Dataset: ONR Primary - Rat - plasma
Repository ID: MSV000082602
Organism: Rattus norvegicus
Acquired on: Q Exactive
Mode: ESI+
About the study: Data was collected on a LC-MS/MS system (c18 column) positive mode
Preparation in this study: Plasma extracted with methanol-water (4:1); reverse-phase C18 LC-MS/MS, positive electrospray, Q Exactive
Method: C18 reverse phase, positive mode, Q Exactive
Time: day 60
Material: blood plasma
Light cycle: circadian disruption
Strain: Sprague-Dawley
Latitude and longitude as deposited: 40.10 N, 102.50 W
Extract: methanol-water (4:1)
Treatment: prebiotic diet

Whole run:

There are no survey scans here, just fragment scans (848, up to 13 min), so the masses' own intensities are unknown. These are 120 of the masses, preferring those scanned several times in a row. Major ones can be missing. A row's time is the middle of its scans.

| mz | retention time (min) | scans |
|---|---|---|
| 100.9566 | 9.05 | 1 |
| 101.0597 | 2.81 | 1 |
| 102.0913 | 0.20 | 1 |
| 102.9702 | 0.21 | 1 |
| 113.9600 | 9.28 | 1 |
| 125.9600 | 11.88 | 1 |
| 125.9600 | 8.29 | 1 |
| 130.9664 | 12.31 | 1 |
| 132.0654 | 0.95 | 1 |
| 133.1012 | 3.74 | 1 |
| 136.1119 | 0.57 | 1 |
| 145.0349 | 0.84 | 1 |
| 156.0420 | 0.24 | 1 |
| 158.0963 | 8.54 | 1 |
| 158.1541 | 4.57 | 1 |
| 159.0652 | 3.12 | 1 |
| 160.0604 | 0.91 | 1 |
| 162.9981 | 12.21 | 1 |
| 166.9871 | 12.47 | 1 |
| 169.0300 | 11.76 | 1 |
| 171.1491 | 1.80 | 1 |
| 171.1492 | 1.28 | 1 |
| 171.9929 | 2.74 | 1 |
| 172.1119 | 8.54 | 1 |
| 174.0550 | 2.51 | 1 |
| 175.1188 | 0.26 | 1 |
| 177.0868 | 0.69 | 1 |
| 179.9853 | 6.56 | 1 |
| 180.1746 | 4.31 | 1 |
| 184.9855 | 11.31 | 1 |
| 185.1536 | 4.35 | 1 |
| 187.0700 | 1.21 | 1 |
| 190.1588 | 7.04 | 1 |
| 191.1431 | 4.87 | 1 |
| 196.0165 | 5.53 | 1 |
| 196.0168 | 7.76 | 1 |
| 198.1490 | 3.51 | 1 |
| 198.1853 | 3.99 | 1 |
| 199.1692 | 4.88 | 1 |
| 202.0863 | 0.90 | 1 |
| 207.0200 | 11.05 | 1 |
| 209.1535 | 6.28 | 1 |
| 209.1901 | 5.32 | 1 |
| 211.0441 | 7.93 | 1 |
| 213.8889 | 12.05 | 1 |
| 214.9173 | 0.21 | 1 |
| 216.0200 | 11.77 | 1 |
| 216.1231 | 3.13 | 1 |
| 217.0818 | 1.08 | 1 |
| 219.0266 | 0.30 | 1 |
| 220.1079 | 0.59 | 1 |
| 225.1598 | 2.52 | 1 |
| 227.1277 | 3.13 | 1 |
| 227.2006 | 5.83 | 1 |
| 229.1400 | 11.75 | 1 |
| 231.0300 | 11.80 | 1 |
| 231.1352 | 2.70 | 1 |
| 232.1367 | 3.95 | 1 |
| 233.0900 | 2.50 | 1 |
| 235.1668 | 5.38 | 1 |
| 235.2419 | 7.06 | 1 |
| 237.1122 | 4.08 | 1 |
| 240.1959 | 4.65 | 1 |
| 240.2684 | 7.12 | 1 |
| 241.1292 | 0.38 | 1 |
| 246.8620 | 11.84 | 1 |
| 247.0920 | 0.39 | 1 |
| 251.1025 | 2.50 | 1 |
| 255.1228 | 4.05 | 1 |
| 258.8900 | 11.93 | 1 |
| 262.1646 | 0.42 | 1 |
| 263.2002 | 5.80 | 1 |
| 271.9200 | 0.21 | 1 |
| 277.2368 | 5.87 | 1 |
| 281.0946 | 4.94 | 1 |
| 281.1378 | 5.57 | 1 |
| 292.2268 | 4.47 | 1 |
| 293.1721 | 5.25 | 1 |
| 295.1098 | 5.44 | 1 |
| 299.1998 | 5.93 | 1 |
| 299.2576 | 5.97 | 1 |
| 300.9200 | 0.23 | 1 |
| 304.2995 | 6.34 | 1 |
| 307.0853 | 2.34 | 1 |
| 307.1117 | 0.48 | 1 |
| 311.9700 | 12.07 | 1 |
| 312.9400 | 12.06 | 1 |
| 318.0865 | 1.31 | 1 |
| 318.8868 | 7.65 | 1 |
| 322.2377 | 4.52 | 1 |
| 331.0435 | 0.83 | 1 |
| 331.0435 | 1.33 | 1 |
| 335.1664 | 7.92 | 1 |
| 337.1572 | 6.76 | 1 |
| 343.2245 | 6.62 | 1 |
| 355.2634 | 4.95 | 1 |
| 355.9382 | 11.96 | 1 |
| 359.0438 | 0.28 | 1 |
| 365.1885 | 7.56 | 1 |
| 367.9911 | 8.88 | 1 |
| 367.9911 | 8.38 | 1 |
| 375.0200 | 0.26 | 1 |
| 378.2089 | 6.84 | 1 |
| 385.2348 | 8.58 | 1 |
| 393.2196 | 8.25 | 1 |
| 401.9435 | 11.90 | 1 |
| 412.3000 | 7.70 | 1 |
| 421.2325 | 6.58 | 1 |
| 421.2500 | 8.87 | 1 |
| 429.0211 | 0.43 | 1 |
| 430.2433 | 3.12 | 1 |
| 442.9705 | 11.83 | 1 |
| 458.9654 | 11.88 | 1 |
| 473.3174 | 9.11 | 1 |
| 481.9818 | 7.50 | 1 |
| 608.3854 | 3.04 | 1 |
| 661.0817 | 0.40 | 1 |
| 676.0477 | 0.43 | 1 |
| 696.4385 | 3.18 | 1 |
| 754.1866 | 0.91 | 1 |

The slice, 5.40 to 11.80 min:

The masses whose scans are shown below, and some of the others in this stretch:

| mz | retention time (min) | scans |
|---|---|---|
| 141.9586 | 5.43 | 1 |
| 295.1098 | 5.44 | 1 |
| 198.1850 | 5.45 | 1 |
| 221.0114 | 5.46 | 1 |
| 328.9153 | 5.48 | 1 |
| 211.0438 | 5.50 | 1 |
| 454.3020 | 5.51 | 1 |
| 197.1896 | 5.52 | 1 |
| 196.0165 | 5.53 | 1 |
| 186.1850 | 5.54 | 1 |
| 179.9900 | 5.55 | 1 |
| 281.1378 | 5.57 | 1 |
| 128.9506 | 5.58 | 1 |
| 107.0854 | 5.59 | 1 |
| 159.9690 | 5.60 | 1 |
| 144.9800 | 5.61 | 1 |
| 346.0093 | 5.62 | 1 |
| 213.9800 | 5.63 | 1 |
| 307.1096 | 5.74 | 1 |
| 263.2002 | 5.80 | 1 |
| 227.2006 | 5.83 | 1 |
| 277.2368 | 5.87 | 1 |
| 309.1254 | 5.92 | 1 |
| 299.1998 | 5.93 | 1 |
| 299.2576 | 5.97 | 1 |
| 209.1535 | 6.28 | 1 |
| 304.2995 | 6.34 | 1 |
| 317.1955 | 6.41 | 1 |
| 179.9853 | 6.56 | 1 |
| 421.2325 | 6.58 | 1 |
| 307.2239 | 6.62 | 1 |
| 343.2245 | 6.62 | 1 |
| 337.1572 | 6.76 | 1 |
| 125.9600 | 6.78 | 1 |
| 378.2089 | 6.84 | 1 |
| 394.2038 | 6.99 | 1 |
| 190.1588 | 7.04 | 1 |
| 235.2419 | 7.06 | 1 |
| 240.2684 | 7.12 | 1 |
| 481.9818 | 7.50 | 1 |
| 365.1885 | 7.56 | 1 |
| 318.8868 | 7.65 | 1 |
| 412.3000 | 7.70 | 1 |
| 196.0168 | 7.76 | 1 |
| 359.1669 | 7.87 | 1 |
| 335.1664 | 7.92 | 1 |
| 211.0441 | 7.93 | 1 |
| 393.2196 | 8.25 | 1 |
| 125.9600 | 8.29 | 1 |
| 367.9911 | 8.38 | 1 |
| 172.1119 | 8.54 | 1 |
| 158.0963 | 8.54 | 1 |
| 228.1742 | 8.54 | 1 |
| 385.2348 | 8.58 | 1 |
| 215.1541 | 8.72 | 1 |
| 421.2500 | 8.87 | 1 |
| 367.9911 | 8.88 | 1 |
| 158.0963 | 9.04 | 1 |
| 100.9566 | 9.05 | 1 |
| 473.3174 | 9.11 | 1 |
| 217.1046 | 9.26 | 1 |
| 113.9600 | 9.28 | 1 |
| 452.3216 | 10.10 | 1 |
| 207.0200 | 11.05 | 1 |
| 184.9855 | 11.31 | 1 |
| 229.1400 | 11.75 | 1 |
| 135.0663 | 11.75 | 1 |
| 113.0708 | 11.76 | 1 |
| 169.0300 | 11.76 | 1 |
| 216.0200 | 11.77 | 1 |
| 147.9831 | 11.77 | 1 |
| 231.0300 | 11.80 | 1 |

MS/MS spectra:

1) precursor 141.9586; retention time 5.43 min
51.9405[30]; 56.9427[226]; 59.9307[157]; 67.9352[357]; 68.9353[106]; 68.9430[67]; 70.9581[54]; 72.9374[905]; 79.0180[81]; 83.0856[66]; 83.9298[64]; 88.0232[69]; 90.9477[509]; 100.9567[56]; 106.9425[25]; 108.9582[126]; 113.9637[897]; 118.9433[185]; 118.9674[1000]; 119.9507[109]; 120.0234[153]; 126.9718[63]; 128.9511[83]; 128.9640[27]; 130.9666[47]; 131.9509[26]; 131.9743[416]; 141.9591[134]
Reads as inorganic or metal-containing ion. (p = 0.80)

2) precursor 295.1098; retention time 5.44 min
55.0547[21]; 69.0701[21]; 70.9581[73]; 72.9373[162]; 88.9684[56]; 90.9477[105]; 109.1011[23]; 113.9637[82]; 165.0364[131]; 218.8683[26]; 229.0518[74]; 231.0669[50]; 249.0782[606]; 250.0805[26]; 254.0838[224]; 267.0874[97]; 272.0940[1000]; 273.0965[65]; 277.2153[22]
Reads as iron adduct ion (FeC13H23N2O2+). (p = 0.70)

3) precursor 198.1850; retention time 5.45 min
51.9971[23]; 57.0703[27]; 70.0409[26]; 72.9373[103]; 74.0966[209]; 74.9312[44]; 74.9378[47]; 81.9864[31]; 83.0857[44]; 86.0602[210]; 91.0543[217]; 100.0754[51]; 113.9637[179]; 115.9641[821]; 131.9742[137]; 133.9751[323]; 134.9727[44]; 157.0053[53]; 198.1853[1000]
Ion formula probably C12H24NO+. The call may need more than this one scan.

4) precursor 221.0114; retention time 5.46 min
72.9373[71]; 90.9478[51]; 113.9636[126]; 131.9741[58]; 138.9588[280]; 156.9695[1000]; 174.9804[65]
Reads as inorganic or metal-containing ion. (p = 0.80)

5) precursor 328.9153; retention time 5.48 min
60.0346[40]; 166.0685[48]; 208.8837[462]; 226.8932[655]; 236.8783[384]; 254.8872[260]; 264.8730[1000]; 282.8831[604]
Reads as inorganic or metal-containing ion. (p = 0.80)

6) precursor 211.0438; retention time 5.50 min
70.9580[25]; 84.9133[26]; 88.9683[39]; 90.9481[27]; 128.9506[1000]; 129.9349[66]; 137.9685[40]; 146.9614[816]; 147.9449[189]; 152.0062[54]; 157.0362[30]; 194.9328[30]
Reads as inorganic or metal-containing ion. (p = 0.80)

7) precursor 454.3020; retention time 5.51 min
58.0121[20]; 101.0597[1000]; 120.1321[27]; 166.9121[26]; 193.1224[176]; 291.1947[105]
Tentative formulas, best first: C21H44NO9+, score 0.25. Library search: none.

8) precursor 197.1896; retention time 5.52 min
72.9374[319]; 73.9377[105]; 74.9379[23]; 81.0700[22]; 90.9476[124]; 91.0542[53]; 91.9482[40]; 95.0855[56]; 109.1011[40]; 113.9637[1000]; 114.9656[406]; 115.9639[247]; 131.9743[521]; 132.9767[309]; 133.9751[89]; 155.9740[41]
No formula scored well. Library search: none.

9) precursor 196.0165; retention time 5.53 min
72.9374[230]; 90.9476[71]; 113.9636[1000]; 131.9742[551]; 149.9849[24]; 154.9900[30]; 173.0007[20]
Reads as inorganic or metal-containing ion. (p = 0.80)

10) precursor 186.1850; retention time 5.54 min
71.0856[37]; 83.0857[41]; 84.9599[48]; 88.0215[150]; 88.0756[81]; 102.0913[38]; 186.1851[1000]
Fragments: 102.0913 C5H12NO+, 88.0756 C4H10NO+, 83.0857 C6H11+, 71.0856 C5H11+. The ion is C11H24NO+.

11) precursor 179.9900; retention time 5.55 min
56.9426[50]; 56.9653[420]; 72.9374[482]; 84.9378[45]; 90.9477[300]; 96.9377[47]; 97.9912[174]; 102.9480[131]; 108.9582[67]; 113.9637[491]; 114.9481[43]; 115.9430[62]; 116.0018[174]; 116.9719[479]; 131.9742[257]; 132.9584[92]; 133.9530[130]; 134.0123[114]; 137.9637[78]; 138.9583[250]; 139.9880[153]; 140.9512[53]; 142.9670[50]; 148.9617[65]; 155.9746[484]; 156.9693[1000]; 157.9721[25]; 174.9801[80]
Reads as inorganic or metal-containing ion. (p = 0.80)

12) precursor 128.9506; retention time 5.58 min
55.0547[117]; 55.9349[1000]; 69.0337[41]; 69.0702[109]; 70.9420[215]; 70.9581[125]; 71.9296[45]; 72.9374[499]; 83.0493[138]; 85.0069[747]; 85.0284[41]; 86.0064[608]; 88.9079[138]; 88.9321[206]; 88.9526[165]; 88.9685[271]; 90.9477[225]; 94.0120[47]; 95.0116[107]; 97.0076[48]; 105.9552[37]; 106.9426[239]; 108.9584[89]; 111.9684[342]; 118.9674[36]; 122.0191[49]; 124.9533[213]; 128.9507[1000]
Reads as inorganic or metal-containing ion. (p = 0.80)

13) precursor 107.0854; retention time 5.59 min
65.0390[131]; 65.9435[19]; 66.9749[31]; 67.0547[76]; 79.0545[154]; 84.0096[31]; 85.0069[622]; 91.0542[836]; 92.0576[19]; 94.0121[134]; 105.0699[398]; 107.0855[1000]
Neutral losses: C2H4 to 79.0545, C3H6 to 65.0390. Fragments: 91.0542 C7H7+, 79.0545 C6H7+, 67.0547 C5H7+, 65.0390 C5H5+. The ion is C8H11+.

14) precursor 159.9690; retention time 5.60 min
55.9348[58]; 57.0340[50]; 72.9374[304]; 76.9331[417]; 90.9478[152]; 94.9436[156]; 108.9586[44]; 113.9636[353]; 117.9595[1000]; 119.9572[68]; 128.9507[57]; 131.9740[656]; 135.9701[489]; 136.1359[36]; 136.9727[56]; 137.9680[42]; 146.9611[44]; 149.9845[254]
Reads as inorganic or metal-containing ion. (p = 0.80)

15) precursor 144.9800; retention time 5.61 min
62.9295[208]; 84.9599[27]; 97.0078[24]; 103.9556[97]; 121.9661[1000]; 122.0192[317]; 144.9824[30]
Reads as inorganic or metal-containing ion. (p = 0.80)

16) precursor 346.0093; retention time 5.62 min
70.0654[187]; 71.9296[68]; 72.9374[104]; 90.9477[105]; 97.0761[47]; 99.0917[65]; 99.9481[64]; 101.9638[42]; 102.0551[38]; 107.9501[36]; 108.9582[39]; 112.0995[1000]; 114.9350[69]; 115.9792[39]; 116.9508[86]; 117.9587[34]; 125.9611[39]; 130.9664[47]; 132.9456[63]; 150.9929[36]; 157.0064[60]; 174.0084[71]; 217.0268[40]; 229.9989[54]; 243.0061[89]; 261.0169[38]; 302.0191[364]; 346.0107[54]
Reads as iron adduct ion (FeC10H14N2O8+). (p = 0.67)

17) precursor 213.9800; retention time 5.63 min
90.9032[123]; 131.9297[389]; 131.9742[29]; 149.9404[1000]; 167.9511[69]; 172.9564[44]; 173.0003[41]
Reads as inorganic or metal-containing ion. (p = 0.80)

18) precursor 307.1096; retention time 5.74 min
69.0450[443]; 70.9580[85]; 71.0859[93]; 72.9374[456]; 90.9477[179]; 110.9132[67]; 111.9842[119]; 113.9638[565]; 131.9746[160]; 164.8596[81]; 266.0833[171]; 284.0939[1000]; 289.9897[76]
No formula scored well. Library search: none.

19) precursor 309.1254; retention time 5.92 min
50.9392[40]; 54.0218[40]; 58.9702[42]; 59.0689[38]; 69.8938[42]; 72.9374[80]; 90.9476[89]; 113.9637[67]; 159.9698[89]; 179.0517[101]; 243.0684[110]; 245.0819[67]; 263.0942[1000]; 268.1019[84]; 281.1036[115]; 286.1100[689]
Reads as iron adduct ion (FeC14H25N2O2+). (p = 0.58)

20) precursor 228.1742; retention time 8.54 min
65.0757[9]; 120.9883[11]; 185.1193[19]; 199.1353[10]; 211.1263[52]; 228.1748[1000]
Ion formula probably C16H22N+. A better scan would help confirm this.

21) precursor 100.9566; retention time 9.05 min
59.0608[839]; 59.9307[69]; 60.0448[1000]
No formula scored well. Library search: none.

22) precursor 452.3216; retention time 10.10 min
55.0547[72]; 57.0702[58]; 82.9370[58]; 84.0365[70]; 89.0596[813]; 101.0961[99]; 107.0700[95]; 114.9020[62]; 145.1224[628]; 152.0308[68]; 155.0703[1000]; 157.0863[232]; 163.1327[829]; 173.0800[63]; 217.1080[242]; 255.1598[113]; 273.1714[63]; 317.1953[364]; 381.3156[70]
Fragments: 163.1327 C8H19O3+, 155.0703 C8H11O3+, 89.0596 C4H9O2+. Likely Bis[2-(2-butoxyethoxy)ethyl] hexandioate, CCCCOCCOCCOC(=O)CCCCC(=O)OCCOCCOCCCC or a close isomer (C22H42O8, [M+NH4]+). (p = 0.90).
Candidates for C22H42O8 [M+NH4]+, with the chance of each: 0.35 Bis[2-(2-butoxyethoxy)ethyl] hexandioate, CCCCOCCOCCOC(=O)CCCCC(=O)OCCOCCOCCCC; 0.65 not listed

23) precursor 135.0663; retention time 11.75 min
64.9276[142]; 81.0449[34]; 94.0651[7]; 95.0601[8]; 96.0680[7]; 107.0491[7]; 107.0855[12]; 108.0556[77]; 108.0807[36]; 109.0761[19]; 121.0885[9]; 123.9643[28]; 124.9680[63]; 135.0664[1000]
Neutral losses: HCN to 108.0556. Ion formula probably C6H7N4+.

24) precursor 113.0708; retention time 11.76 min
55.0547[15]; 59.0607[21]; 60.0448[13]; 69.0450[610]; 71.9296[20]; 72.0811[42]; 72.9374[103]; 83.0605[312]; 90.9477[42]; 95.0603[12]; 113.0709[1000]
Neutral losses: CH2O to 83.0605. Fragments: 83.0605 C4H7N2+, 69.0450 C3H5N2+. Ion C5H9N2O+, likely [M+H]+ of C5H8N2O; structure open. (p = 0.88)

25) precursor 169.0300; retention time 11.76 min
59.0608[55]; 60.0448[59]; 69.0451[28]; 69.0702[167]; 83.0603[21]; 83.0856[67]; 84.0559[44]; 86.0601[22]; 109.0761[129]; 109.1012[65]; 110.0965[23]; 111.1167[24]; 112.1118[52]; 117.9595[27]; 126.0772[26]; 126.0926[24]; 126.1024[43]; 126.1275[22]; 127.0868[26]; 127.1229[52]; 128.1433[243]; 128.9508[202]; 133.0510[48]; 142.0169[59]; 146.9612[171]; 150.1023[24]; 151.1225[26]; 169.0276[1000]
No formula scored well. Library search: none.

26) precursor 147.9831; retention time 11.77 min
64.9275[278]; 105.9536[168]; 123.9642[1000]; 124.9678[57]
Reads as inorganic or metal-containing ion. (p = 0.80)

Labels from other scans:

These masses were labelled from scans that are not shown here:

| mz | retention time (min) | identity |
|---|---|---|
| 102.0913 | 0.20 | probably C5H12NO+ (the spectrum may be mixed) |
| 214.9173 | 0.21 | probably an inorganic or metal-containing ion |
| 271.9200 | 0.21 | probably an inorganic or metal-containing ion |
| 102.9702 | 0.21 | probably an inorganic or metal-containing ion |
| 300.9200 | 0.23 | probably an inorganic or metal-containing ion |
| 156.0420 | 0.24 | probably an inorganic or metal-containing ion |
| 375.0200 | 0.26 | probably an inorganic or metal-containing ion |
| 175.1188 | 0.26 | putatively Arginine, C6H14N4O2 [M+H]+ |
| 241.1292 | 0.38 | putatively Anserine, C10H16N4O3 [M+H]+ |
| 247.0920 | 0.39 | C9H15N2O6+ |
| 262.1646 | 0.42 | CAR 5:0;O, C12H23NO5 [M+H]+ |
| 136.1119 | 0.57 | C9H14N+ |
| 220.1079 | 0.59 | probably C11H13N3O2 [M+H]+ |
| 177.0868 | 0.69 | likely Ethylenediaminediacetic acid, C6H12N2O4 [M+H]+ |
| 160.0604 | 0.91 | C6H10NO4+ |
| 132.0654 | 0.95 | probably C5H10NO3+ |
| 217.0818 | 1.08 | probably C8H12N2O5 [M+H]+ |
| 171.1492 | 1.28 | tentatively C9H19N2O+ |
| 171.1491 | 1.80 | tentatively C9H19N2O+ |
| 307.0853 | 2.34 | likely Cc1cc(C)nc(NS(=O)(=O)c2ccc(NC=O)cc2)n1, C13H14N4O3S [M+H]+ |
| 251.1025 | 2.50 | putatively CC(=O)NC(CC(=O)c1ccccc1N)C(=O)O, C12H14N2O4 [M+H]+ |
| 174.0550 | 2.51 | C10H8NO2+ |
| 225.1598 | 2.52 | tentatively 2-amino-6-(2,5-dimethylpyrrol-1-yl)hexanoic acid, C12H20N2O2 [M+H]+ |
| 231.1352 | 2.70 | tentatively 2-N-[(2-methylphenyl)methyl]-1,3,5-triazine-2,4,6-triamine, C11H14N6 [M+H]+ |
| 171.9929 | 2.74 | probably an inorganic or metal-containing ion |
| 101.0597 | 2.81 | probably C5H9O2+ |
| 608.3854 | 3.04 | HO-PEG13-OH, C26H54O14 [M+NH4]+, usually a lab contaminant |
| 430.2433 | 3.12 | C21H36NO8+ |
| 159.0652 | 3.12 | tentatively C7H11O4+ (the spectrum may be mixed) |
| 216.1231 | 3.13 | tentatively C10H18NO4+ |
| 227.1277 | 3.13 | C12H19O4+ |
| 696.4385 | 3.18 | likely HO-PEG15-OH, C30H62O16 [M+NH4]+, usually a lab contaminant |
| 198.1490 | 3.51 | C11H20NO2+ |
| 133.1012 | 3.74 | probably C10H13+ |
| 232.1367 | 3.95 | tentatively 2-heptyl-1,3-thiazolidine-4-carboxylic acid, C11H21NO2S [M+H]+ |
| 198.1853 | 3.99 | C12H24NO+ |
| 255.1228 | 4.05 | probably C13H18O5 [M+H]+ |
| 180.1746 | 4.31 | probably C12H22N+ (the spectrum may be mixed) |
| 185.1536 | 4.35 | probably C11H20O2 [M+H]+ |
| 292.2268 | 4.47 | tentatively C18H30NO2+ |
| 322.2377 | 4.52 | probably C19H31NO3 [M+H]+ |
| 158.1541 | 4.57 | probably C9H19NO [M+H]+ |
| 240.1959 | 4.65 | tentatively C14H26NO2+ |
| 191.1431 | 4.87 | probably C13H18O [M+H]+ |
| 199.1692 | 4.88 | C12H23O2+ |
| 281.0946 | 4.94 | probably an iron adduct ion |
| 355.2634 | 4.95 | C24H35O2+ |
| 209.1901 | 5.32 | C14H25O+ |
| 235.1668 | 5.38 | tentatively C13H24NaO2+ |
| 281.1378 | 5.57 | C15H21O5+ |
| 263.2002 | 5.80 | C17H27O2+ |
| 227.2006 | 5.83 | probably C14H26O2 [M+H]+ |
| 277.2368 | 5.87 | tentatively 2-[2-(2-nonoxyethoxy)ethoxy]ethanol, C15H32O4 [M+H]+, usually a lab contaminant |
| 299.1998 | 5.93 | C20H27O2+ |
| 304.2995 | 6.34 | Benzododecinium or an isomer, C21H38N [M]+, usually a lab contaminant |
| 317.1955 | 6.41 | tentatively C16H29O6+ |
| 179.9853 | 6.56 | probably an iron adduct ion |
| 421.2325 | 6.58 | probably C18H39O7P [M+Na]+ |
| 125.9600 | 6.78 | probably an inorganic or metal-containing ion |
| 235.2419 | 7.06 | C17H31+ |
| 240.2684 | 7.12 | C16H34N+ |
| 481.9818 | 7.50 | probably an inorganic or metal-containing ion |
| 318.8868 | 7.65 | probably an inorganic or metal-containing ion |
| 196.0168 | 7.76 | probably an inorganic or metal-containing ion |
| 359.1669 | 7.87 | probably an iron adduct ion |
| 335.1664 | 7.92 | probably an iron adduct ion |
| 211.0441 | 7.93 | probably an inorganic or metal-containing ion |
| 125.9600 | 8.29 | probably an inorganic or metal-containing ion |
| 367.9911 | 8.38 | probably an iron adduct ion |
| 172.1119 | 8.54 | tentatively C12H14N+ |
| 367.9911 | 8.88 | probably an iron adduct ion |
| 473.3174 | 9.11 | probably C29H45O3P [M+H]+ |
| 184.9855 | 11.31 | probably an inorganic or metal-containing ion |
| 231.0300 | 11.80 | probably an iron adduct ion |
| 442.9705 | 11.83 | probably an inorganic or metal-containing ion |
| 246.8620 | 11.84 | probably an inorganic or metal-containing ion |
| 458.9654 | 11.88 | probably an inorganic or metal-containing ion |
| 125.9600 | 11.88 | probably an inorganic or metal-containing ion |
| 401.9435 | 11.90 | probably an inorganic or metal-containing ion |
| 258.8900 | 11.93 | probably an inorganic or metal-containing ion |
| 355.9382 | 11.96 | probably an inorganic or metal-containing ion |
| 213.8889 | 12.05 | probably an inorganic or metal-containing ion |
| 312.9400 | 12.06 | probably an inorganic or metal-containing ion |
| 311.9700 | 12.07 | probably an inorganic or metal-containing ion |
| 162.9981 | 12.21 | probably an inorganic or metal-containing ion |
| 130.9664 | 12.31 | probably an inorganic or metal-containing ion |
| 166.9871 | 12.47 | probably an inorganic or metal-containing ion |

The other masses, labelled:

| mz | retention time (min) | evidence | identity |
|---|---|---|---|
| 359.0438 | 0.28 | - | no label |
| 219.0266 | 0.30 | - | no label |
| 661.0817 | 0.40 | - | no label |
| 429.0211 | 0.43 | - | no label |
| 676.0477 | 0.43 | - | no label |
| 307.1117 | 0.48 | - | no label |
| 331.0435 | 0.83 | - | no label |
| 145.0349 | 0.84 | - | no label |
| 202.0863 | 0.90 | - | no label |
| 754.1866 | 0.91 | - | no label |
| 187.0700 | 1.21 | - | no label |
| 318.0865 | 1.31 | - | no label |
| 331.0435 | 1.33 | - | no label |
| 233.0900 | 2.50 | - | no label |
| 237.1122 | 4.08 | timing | probably [M+H-H2O]+ of the molecule that gives 255.1228 (C13H18O5) |
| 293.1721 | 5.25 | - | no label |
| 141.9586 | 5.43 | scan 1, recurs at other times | probably an inorganic or metal-containing ion (perhaps background, or a peak's tail) |
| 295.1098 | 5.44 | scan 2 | probably an iron adduct ion |
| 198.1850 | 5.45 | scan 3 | tentatively C12H24NO+ |
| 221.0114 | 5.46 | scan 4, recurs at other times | probably an inorganic or metal-containing ion (perhaps background, or a peak's tail) |
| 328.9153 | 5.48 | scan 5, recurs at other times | probably an inorganic or metal-containing ion (perhaps background, or a peak's tail) |
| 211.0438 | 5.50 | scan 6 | probably an inorganic or metal-containing ion |
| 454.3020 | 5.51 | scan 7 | no label |
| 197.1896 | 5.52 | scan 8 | no label |
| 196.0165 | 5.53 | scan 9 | probably an inorganic or metal-containing ion |
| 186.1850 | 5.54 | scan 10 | probably C11H24NO+ |
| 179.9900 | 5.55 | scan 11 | probably an inorganic or metal-containing ion |
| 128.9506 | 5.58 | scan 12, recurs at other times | probably an inorganic or metal-containing ion (perhaps background, or a peak's tail) |
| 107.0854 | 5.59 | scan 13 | probably C8H11+ |
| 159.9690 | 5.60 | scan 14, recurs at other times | probably an inorganic or metal-containing ion (perhaps background, or a peak's tail) |
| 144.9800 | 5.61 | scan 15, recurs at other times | probably an inorganic or metal-containing ion (perhaps background, or a peak's tail) |
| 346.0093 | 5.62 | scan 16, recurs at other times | probably an iron adduct ion (perhaps background, or a peak's tail) |
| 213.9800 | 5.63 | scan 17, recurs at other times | probably an inorganic or metal-containing ion (perhaps background, or a peak's tail) |
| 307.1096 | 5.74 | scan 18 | no label |
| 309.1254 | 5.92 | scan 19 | probably an iron adduct ion |
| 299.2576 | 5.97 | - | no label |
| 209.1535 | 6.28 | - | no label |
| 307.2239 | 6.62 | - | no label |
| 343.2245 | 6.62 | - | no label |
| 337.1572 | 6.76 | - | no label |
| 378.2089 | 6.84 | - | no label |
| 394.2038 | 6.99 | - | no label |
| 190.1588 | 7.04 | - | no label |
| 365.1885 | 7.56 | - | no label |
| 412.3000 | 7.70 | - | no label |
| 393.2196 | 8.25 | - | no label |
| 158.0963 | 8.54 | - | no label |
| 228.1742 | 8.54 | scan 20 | tentatively C16H22N+ |
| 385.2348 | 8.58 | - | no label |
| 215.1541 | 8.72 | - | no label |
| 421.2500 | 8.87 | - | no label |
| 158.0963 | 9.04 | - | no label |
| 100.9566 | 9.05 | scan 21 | no label |
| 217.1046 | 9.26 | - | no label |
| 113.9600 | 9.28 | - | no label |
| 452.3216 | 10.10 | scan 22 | likely Bis[2-(2-butoxyethoxy)ethyl] hexandioate or an isomer, C22H42O8 [M+NH4]+, usually a lab contaminant |
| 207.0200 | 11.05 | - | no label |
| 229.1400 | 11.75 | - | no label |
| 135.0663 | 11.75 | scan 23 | tentatively C6H7N4+ |
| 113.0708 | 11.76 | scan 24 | probably C5H8N2O [M+H]+ |
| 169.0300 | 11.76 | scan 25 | no label |
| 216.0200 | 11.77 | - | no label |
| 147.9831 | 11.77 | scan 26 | probably an inorganic or metal-containing ion |

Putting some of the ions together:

- At 4.05 min, 2 masses probably come from one molecule, C13H18O5: 255.1228 [M+H]+ and 237.1122 [M+H-H2O]+.